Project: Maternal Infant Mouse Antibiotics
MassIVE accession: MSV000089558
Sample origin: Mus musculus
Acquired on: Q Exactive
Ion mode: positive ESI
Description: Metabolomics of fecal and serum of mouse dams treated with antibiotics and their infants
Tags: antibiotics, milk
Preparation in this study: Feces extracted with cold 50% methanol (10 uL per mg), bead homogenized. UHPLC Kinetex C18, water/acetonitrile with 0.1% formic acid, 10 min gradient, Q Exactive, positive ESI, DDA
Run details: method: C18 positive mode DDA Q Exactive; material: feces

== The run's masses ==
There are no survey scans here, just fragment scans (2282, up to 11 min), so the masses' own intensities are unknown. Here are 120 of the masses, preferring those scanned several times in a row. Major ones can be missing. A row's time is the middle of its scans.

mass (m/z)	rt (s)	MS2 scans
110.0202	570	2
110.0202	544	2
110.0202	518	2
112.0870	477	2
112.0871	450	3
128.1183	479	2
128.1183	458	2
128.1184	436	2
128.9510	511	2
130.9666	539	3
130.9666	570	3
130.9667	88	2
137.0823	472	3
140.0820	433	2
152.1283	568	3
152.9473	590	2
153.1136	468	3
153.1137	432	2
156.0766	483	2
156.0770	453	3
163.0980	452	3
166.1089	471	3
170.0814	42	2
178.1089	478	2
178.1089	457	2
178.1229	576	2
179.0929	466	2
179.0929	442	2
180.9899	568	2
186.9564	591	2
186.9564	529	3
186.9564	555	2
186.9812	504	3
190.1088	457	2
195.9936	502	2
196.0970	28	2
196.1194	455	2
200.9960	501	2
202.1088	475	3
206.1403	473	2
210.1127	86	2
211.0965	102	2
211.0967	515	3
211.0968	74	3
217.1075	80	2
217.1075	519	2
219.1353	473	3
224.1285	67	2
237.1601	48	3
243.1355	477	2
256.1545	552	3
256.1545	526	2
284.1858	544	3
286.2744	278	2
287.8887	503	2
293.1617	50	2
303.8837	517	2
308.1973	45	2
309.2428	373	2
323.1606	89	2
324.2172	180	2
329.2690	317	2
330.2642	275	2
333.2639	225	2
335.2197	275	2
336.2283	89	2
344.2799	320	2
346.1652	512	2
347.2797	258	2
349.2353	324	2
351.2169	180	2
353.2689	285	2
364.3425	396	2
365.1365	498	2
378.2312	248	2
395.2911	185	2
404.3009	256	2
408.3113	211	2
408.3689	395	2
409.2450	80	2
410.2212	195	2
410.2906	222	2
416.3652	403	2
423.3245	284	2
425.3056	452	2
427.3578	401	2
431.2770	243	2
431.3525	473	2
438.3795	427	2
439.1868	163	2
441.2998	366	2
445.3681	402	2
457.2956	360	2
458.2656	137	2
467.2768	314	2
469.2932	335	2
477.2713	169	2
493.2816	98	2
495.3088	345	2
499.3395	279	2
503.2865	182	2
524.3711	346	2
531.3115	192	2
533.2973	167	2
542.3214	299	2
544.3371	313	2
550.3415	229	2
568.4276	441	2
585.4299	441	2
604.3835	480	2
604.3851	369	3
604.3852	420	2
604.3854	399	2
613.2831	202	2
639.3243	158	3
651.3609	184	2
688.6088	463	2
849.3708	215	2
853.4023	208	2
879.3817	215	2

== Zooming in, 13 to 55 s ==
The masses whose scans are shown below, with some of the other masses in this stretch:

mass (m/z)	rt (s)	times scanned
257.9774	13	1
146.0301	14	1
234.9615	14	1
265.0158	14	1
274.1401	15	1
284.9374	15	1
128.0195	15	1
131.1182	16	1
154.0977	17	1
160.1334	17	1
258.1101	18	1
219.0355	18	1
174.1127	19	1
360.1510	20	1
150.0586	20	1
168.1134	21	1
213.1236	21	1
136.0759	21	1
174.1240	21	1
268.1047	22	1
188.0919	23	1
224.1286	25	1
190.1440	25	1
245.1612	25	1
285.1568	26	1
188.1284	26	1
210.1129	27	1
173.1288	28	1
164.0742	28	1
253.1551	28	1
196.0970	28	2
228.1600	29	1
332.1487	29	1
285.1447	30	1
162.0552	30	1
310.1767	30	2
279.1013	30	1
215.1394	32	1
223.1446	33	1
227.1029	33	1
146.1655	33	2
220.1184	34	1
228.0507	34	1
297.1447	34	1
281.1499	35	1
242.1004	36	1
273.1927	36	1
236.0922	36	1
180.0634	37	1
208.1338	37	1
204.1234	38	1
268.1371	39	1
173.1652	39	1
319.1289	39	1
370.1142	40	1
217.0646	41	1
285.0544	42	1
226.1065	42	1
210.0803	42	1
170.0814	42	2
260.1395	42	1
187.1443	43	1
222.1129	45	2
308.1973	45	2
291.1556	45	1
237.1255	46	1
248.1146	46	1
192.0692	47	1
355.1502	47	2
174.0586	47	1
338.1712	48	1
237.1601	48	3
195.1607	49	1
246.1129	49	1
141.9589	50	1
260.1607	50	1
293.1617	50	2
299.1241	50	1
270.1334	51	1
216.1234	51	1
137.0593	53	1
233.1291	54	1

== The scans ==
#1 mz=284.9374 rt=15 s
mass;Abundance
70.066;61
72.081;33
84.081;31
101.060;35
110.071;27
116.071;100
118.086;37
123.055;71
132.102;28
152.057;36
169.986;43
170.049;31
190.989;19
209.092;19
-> Likely inorganic or metal-containing ion. This scan alone may not settle the call. (p = 0.74)

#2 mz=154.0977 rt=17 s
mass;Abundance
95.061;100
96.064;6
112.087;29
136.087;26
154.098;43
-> Ion formula C7H12N3O+; adduct and structure open. (p = 1.00).
Assigned peaks: 95.061 C5H7N2+; 112.087 C5H10N3+; 136.087 C7H10N3+; 154.098 C7H12N3O+ (precursor)

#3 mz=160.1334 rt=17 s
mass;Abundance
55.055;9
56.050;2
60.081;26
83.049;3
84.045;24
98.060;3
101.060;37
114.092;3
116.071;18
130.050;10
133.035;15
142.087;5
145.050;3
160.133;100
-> Ion formula C8H18NO2+; adduct and structure open. (p = 1.00).
Assigned peaks: 55.055 C4H7+; 56.050 C3H6N+; 60.081 C3H10N+; 83.049 C5H7O+; 84.045 C4H6NO+; 98.060 C5H8NO+; 101.060 C5H9O2+; 114.092 C6H12NO+; 116.071 C5H10NO2+; 160.133 C8H18NO2+ (precursor)

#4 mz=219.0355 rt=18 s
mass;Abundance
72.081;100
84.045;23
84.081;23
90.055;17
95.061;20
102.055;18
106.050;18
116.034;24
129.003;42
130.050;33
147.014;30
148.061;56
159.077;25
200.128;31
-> Small ions: 148.061 C5H10NO4+. No formula scored well. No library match.

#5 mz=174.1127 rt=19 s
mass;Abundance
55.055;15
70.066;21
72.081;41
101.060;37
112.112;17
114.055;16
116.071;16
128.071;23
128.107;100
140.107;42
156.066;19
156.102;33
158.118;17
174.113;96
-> Likely formula C8H15NO3 ([M+H]+, ion C8H16NO3+). (p = 0.82).
Assigned peaks: 55.055 C4H7+; 70.066 C4H8N+; 72.081 C4H10N+; 101.060 C5H9O2+; 112.112 C7H14N+; 114.055 C5H8NO2+; 116.071 C5H10NO2+; 128.071 C6H10NO2+; 128.107 C7H14NO+; 156.102 C8H14NO2+; 174.113 C8H16NO3+ (precursor)

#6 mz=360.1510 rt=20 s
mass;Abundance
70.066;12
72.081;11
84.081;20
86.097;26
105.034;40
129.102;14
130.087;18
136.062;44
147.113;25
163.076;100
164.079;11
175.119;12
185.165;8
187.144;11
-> Ion formula C12H26NO11+; adduct and structure open. (p = 0.99).
Assigned peaks: 105.034 C7H5O+; 163.076 C10H11O2+

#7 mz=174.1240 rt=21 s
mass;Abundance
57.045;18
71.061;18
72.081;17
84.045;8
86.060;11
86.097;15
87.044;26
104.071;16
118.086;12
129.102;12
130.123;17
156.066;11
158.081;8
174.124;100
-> Likely formula C7H15N3O2 ([M+H]+, ion C7H16N3O2+). (p = 0.90).
Ranked candidates for C7H15N3O2 [M+H]+: CN=C(NC)NCCCC(=O)O (in silico): 0.10; CN=C(N)NC(C(=O)O)C(C)C (in silico): 0.07; other: 0.83
Assigned peaks: 57.045 C2H5N2+; 71.061 C3H7N2+; 72.081 C4H10N+; 84.045 C4H6NO+; 86.060 C4H8NO+; 86.097 C5H12N+; 87.044 C4H7O2+; 104.071 C4H10NO2+; 118.086 C5H12NO2+; 129.102 C6H13N2O+; 174.124 C7H16N3O2+ (precursor)

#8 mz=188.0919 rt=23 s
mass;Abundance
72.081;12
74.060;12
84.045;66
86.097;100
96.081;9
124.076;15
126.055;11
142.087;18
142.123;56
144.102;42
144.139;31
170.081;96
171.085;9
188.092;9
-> Ion formula C8H14NO4+; adduct and structure open. (p = 0.98). Likely class: Carboxylic acids and derivatives.
Assigned peaks: 72.081 C4H10N+; 74.060 C3H8NO+; 84.045 C4H6NO+; 86.097 C5H12N+; 96.081 C6H10N+; 124.076 C7H10NO+; 126.055 C6H8NO2+; 142.087 C7H12NO2+; 144.102 C7H14NO2+; 170.081 C8H12NO3+; 188.092 C8H14NO4+ (precursor)

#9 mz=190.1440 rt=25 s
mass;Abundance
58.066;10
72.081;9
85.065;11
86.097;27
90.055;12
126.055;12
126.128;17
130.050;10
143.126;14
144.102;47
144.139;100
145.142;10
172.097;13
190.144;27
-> Likely formula C9H19NO3 ([M+H]+, ion C9H20NO3+). (p = 0.99). Likely class: Carboxylic acids and derivatives.
Ranked candidates for C9H19NO3 [M+H]+: CCC(C)C(NC(C)CO)C(=O)O: 0.10; other: 0.90
Assigned peaks: 58.066 C3H8N+; 72.081 C4H10N+; 85.065 C5H9O+; 86.097 C5H12N+; 90.055 C3H8NO2+; 126.128 C8H16N+; 144.102 C7H14NO2+; 144.139 C8H18NO+; 190.144 C9H20NO3+ (precursor)

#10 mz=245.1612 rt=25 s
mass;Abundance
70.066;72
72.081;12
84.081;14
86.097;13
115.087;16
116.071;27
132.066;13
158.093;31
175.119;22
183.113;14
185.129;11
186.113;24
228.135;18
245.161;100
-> Likely formula C10H20N4O3 ([M+H]+, ion C10H21N4O3+). (p = 0.85). Likely class: Carboxylic acids and derivatives.
Ranked candidates for C10H20N4O3 [M+H]+: C4:0 N-Acyl Arginine, CCCC(=O)NC(CCCNC(=N)N)C(=O)O (in silico): 0.07; CC(C)C(=O)NC(CCCNC(=N)N)C(=O)O (in silico): 0.04; other: 0.89
Assigned peaks: 70.066 C4H8N+; 72.081 C4H10N+; 84.081 C5H10N+; 86.097 C5H12N+; 115.087 C5H11N2O+; 116.071 C5H10NO2+; 132.066 C5H10NO3+; 158.093 C6H12N3O2+; 175.119 C6H15N4O2+; 183.113 C9H15N2O2+; 185.129 C9H17N2O2+; 186.113 C9H16NO3+; 228.135 C10H18N3O3+; 245.161 C10H21N4O3+ (precursor)

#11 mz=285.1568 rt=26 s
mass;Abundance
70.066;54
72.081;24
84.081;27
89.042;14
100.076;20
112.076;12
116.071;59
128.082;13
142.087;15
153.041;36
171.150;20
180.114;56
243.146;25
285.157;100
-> Likely formula C12H20N4O4 ([M+H]+, ion C12H21N4O4+). (p = 0.77). Likely class: Carboxylic acids and derivatives.
Assigned peaks: 70.066 C4H8N+; 72.081 C4H10N+; 84.081 C5H10N+; 100.076 C5H10NO+; 112.076 C6H10NO+; 116.071 C5H10NO2+; 128.082 C5H10N3O+; 142.087 C7H12NO2+; 153.041 C5H5N4O2+; 171.150 C9H19N2O+; 180.114 C9H14N3O+; 243.146 C10H19N4O3+; 285.157 C12H21N4O4+ (precursor)

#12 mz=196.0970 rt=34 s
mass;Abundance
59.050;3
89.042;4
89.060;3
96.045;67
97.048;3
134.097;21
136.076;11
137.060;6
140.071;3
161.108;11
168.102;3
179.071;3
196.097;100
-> Likely formula C10H13NO3 ([M+H]+, ion C10H14NO3+). (p = 0.72).
Ranked candidates for C10H13NO3 [M+H]+: Tyrosine methyl ester, COC(=O)C(N)Cc1ccc(O)cc1: 0.11; other: 0.89
Assigned peaks: 59.050 C3H7O+; 89.060 C4H9O2+; 96.045 C5H6NO+; 134.097 C9H12N+; 136.076 C8H10NO+; 137.060 C8H9O2+; 140.071 C7H10NO2+; 168.102 C9H14NO2+; 179.071 C10H11O3+; 196.097 C10H14NO3+ (precursor)

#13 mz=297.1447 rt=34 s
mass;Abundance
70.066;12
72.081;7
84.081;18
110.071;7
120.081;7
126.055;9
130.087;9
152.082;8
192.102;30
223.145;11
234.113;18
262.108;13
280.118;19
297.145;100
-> Ion formula probably C14H21N2O5+. Another ion of the same compound would help confirm this. (p = 0.67).
Assigned peaks: 70.066 C4H8N+; 72.081 C4H10N+; 84.081 C5H10N+; 120.081 C8H10N+; 126.055 C6H8NO2+; 130.087 C6H12NO2+; 192.102 C11H14NO2+; 223.145 C12H19N2O2+; 234.113 C13H16NO3+; 262.108 C14H16NO4+; 280.118 C14H18NO5+; 297.145 C14H21N2O5+ (precursor)

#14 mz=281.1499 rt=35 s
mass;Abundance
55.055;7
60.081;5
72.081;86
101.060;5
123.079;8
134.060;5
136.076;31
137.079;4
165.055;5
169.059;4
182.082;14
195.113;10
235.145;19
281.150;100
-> [M+H]+ of C14H20N2O4. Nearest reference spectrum Val-Tyr, CC(C)C(N)C(=O)NC(Cc1ccc(O)cc1)C(=O)O; the fit is partial, so an isomer is as likely. Compound class: Organic acids and derivatives > Carboxylic acids and derivatives.
Assigned peaks: 55.055 C4H7+; 72.081 C4H10N+; 136.076 C8H10NO+; 165.055 C9H9O3+; 182.082 C9H12NO3+; 235.145 C13H19N2O2+; 281.150 C14H21N2O4+ (precursor)

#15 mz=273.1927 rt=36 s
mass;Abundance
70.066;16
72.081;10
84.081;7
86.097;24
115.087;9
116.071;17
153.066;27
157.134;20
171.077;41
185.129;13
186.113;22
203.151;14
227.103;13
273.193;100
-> Likely formula C12H24N4O3 ([M+H]+, ion C12H25N4O3+). (p = 0.76). Likely class: Carboxylic acids and derivatives.
Assigned peaks: 70.066 C4H8N+; 72.081 C4H10N+; 84.081 C5H10N+; 86.097 C5H12N+; 115.087 C5H11N2O+; 116.071 C5H10NO2+; 157.134 C8H17N2O+; 171.077 C7H11N2O3+; 185.129 C9H17N2O2+; 186.113 C9H16NO3+; 203.151 C8H19N4O2+; 273.193 C12H25N4O3+ (precursor)

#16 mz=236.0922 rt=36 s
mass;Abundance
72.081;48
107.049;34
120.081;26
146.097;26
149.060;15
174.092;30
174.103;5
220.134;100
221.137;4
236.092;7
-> Likely formula C12H13NO4 ([M+H]+, ion C12H14NO4+). (p = 0.90). Likely class: Carboxylic acids and derivatives. This scan alone may not settle the call.
Ranked candidates for C12H13NO4 [M+H]+: 2-(2-oxopropanoylamino)-3-phenylpropanoic acid, CC(=O)C(=O)NC(Cc1ccccc1)C(=O)O: 0.13; 2-(ethenoxycarbonylamino)-3-phenylpropanoic acid, C=COC(=O)NC(Cc1ccccc1)C(=O)O: 0.05; other: 0.82
Assigned peaks: 72.081 C4H10N+; 107.049 C7H7O+; 120.081 C8H10N+; 146.097 C10H12N+; 149.060 C9H9O2+; 174.092 C11H12NO+; 236.092 C12H14NO4+ (precursor)

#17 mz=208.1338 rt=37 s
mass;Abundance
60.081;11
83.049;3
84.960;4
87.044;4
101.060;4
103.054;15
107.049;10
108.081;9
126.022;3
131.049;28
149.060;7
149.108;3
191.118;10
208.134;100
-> Ion formula C12H18NO2+; adduct and structure open. (p = 1.00).
Assigned peaks: 60.081 C3H10N+; 83.049 C5H7O+; 87.044 C4H7O2+; 101.060 C5H9O2+; 103.054 C8H7+; 107.049 C7H7O+; 108.081 C7H10N+; 131.049 C9H7O+; 149.060 C9H9O2+; 208.134 C12H18NO2+ (precursor)

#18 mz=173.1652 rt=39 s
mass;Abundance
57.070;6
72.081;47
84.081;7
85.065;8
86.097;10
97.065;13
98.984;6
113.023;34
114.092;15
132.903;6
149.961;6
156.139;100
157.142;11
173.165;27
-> Ion formula probably C9H21N2O+. Another ion of the same compound would help confirm this. (p = 0.56).
Assigned peaks: 57.070 C4H9+; 72.081 C4H10N+; 84.081 C5H10N+; 85.065 C5H9O+; 86.097 C5H12N+; 114.092 C6H12NO+; 156.139 C9H18NO+; 173.165 C9H21N2O+ (precursor)

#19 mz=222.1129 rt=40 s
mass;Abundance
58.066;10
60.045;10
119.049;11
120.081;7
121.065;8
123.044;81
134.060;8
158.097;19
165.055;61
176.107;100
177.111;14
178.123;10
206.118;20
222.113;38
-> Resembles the [M+H]+ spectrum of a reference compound (CCCCNC(Cc1ccc(O)cc1)C(=O)O, m/z 238.1438); the precursor differs by -CH4. Ion C12H16NO3+, neutral C12H15NO3. The scaffold is a hypothesis.
Assigned peaks: 58.066 C3H8N+; 119.049 C8H7O+; 121.065 C8H9O+; 123.044 C7H7O2+; 134.060 C8H8NO+; 165.055 C9H9O3+; 176.107 C11H14NO+; 222.113 C12H16NO3+ (precursor)

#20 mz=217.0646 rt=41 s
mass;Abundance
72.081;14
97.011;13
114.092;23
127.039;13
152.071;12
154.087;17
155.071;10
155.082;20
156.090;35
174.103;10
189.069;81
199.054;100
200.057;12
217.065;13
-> Likely formula C8H12N2O3S ([M+H]+, ion C8H13N2O3S+). (p = 0.76).
Assigned peaks: 72.081 C4H10N+; 97.011 C5H5S+; 114.092 C6H12NO+; 127.039 C6H7O3+; 152.071 C8H10NO2+; 154.087 C8H12NO2+; 155.071 C8H11O3+; 155.082 C7H11N2O2+; 189.069 C7H13N2O2S+; 199.054 C8H11N2O2S+; 217.065 C8H13N2O3S+ (precursor)

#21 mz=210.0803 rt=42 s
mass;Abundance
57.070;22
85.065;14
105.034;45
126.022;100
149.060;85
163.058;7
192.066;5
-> Likely formula C7H15NO4S ([M+H]+, ion C7H16NO4S+). (p = 0.96). Likely class: Fatty Acyls.
Ranked candidates for C7H15NO4S [M+H]+: Tau-C5:0, CCCCC(=O)NCCS(=O)(=O)O (in silico): 0.06; CC(C)CC(=O)NCCS(=O)(=O)O (in silico): 0.05; other: 0.89
Assigned peaks: 57.070 C4H9+; 85.065 C5H9O+; 105.034 C7H5O+; 126.022 C2H8NO3S+

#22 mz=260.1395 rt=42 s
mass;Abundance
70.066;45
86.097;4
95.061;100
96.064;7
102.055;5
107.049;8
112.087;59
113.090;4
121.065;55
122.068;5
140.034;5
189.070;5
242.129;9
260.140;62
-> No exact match. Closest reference: FA 9:4 amide of histamine ([M+H]+ 244.1444), shifted by +15.9949 (+O). Likely C14H17N3O2, observed as [M+H]+. The formula is firmer than the structure.
Assigned peaks: 70.066 C4H8N+; 86.097 C5H12N+; 95.061 C5H7N2+; 107.049 C7H7O+; 112.087 C5H10N3+; 121.065 C8H9O+; 242.129 C14H16N3O+; 260.140 C14H18N3O2+ (precursor)

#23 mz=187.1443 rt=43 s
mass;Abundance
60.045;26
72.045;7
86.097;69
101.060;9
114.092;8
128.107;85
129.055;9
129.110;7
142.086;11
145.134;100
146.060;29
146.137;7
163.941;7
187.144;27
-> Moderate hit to N-(5-acetamidopentyl)acetamide, C(C)(=O)NCCCCCNC(C)=O; C9H18N2O2 as [M+H]+. The formula is firmer than the structure.
Assigned peaks: 60.045 C2H6NO+; 72.045 C3H6NO+; 86.097 C5H12N+; 114.092 C6H12NO+; 128.107 C7H14NO+; 145.134 C7H17N2O+; 187.144 C9H19N2O2+ (precursor)

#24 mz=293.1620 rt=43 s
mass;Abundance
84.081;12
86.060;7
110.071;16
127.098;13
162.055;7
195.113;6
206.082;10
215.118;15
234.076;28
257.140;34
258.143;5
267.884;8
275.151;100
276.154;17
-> Ion formula probably C12H23N2O6+. The selected precursor is its M+2 isotope peak.

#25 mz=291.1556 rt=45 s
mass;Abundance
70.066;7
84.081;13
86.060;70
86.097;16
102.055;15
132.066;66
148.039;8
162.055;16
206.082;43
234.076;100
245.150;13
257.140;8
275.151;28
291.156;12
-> Likely formula C12H22N2O6 ([M+H]+, ion C12H23N2O6+). (p = 0.98). Likely class: Carboxylic acids and derivatives.
Assigned peaks: 70.066 C4H8N+; 84.081 C5H10N+; 86.060 C4H8NO+; 86.097 C5H12N+; 102.055 C4H8NO2+; 132.066 C5H10NO3+; 148.039 C8H6NO2+; 162.055 C9H8NO2+; 206.082 C11H12NO3+; 245.150 C11H21N2O4+; 291.156 C12H23N2O6+ (precursor)

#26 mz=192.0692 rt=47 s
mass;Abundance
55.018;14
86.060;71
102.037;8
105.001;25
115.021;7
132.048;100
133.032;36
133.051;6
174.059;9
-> Ion formula C7H14NO3S+; adduct and structure open. (p = 0.99). Likely class: Carboxylic acids and derivatives.
Assigned peaks: 55.018 C3H3O+; 86.060 C4H8NO+; 102.037 C4H8NS+; 105.001 C3H5O2S+; 115.021 C5H7OS+; 132.048 C5H10NOS+; 133.032 C5H9O2S+; 174.059 C7H12NO2S+

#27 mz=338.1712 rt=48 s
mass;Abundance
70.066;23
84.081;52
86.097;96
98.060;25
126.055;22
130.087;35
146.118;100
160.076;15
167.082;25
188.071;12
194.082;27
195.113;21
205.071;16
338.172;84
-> Ion formula probably C16H24N3O5+. (p = 0.77).
Assigned peaks: 70.066 C4H8N+; 84.081 C5H10N+; 86.097 C5H12N+; 98.060 C5H8NO+; 126.055 C6H8NO2+; 130.087 C6H12NO2+; 146.118 C7H16NO2+; 160.076 C10H10NO+; 167.082 C8H11N2O2+; 188.071 C11H10NO2+; 194.082 C10H12NO3+; 195.113 C10H15N2O2+; 338.172 C16H24N3O5+ (precursor)

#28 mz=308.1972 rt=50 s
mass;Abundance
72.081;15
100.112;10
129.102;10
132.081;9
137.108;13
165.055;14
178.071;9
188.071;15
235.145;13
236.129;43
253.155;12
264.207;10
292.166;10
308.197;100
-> Ion formula probably C16H26N3O3+. (p = 0.55).
Assigned peaks: 72.081 C4H10N+; 100.112 C6H14N+; 129.102 C6H13N2O+; 132.081 C9H10N+; 137.108 C8H13N2+; 165.055 C9H9O3+; 235.145 C13H19N2O2+; 236.129 C13H18NO3+; 253.155 C13H21N2O3+; 264.207 C15H26N3O+; 292.166 C15H22N3O3+; 308.197 C16H26N3O3+ (precursor)

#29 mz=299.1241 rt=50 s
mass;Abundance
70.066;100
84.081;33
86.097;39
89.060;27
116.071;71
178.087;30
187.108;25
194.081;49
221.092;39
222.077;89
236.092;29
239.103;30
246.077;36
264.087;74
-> Ion formula probably C13H19N2O6+. (p = 0.74).
Ranked candidates for C13H15NO6 [M+NH4]+: O=C(O)CCc1cc(O)c2n(c1=O)C(C(=O)O)CCC2: 0.16; other: 0.84
Assigned peaks: 70.066 C4H8N+; 84.081 C5H10N+; 86.097 C5H12N+; 89.060 C4H9O2+; 116.071 C5H10NO2+; 178.087 C10H12NO2+; 187.108 C8H15N2O3+; 194.081 C10H12NO3+; 221.092 C11H13N2O3+; 222.077 C11H12NO4+; 236.092 C12H14NO4+; 239.103 C11H15N2O4+; 246.077 C13H12NO4+; 264.087 C13H14NO5+

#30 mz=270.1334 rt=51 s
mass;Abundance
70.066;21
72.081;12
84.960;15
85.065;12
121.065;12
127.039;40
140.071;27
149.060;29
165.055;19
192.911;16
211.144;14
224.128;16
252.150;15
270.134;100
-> Ion formula probably C13H20NO5+. This scan alone may not settle the call. (p = 0.77).
Assigned peaks: 70.066 C4H8N+; 72.081 C4H10N+; 85.065 C5H9O+; 121.065 C8H9O+; 127.039 C6H7O3+; 140.071 C7H10NO2+; 149.060 C9H9O2+; 165.055 C9H9O3+; 224.128 C12H18NO3+; 270.134 C13H20NO5+ (precursor)

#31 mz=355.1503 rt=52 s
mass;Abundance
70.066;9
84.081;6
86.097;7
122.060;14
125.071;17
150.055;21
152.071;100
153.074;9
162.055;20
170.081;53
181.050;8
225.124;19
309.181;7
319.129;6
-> Likely formula C16H22N2O7 ([M+H]+, ion C16H23N2O7+). (p = 0.78).
Assigned peaks: 70.066 C4H8N+; 84.081 C5H10N+; 86.097 C5H12N+; 122.060 C7H8NO+; 125.071 C6H9N2O+; 150.055 C8H8NO2+; 152.071 C8H10NO2+; 162.055 C9H8NO2+; 170.081 C8H12NO3+; 181.050 C9H9O4+; 225.124 C11H17N2O3+; 319.129 C16H19N2O5+

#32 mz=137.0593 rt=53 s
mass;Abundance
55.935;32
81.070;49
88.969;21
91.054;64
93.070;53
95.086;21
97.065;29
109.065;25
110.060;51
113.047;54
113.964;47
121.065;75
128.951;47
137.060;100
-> Precursor loses CO to 109.065, CO2 to 93.070, CH2O2 to 91.054. Small ions: 121.065 C8H9O+, 109.065 C7H9O+, 97.065 C6H9O+, 93.070 C7H9+, 91.054 C7H7+, 81.070 C6H9+. No formula scored well. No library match.

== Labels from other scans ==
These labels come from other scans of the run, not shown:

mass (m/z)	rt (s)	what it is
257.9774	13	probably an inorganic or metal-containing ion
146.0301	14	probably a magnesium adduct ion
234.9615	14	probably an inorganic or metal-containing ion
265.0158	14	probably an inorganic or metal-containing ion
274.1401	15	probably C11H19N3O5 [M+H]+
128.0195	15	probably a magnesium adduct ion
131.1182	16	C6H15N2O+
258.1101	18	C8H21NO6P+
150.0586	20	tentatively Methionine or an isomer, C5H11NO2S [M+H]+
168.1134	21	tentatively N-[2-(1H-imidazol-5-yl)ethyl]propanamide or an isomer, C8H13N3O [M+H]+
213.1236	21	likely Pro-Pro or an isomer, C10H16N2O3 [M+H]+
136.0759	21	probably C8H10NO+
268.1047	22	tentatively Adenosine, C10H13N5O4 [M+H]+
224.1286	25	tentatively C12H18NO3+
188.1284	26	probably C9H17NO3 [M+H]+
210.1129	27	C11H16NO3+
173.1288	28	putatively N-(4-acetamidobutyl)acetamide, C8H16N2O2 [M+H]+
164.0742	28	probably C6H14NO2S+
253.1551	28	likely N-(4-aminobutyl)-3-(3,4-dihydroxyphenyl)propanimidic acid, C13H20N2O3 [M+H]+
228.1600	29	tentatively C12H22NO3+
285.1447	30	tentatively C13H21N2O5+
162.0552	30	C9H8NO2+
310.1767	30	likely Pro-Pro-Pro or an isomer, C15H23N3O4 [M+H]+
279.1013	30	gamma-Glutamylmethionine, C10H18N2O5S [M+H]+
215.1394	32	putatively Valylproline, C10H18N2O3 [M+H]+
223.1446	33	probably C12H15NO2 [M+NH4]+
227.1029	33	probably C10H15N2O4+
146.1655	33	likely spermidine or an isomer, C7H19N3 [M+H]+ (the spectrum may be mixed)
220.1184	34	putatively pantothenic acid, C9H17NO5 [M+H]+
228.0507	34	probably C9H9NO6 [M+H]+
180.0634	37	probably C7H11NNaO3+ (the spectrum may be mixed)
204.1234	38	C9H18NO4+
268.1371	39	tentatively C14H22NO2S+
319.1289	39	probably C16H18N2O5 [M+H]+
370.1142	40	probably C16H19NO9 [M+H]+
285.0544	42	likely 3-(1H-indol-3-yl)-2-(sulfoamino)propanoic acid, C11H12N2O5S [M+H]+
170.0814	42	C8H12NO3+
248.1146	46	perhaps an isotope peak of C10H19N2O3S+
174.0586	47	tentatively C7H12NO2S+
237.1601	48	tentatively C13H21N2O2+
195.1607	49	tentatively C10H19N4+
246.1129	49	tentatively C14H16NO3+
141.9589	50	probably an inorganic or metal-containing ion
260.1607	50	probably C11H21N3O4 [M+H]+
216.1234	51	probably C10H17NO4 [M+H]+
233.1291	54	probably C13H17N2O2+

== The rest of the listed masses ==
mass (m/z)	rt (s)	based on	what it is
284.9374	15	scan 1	probably an inorganic or metal-containing ion
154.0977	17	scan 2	C7H12N3O+
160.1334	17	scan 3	C8H18NO2+
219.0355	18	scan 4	unassigned
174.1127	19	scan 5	probably C8H15NO3 [M+H]+
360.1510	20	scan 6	C12H26NO11+
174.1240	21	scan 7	probably C7H15N3O2 [M+H]+
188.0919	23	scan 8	C8H14NO4+
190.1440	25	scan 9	probably C9H19NO3 [M+H]+
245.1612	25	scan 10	probably C10H20N4O3 [M+H]+
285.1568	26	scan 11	probably C12H20N4O4 [M+H]+
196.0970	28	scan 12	probably C10H13NO3 [M+H]+
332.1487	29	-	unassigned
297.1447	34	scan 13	tentatively C14H21N2O5+
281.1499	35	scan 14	tentatively Val-Tyr or an isomer, C14H20N2O4 [M+H]+
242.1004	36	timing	probably [M+Na]+ of the molecule that gives 220.1184 (putatively pantothenic acid)
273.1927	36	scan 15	probably C12H24N4O3 [M+H]+
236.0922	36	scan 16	probably C12H13NO4 [M+H]+
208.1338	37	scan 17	C12H18NO2+
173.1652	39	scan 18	tentatively C9H21N2O+
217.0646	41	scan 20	probably C8H12N2O3S [M+H]+
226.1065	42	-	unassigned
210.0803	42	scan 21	probably C7H15NO4S [M+H]+
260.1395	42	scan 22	probably C14H17N3O2 [M+H]+
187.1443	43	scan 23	tentatively N-(5-acetamidopentyl)acetamide or an isomer, C9H18N2O2 [M+H]+
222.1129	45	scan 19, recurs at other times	probably C12H15NO3 [M+H]+ (perhaps background, or a peak's tail)
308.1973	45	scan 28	tentatively C16H26N3O3+
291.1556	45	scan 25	probably C12H22N2O6 [M+H]+
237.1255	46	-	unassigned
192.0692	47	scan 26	C7H14NO3S+
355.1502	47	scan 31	probably C16H22N2O7 [M+H]+
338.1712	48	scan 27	tentatively C16H24N3O5+
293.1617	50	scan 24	perhaps an isotope peak of C12H23N2O6+
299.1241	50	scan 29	tentatively C13H19N2O6+
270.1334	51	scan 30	tentatively C13H20NO5+
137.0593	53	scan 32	unassigned

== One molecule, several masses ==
- At 34 s, 2 masses probably come from one molecule, putatively pantothenic acid (C9H17NO5): 220.1184 [M+H]+ and 242.1004 [M+Na]+.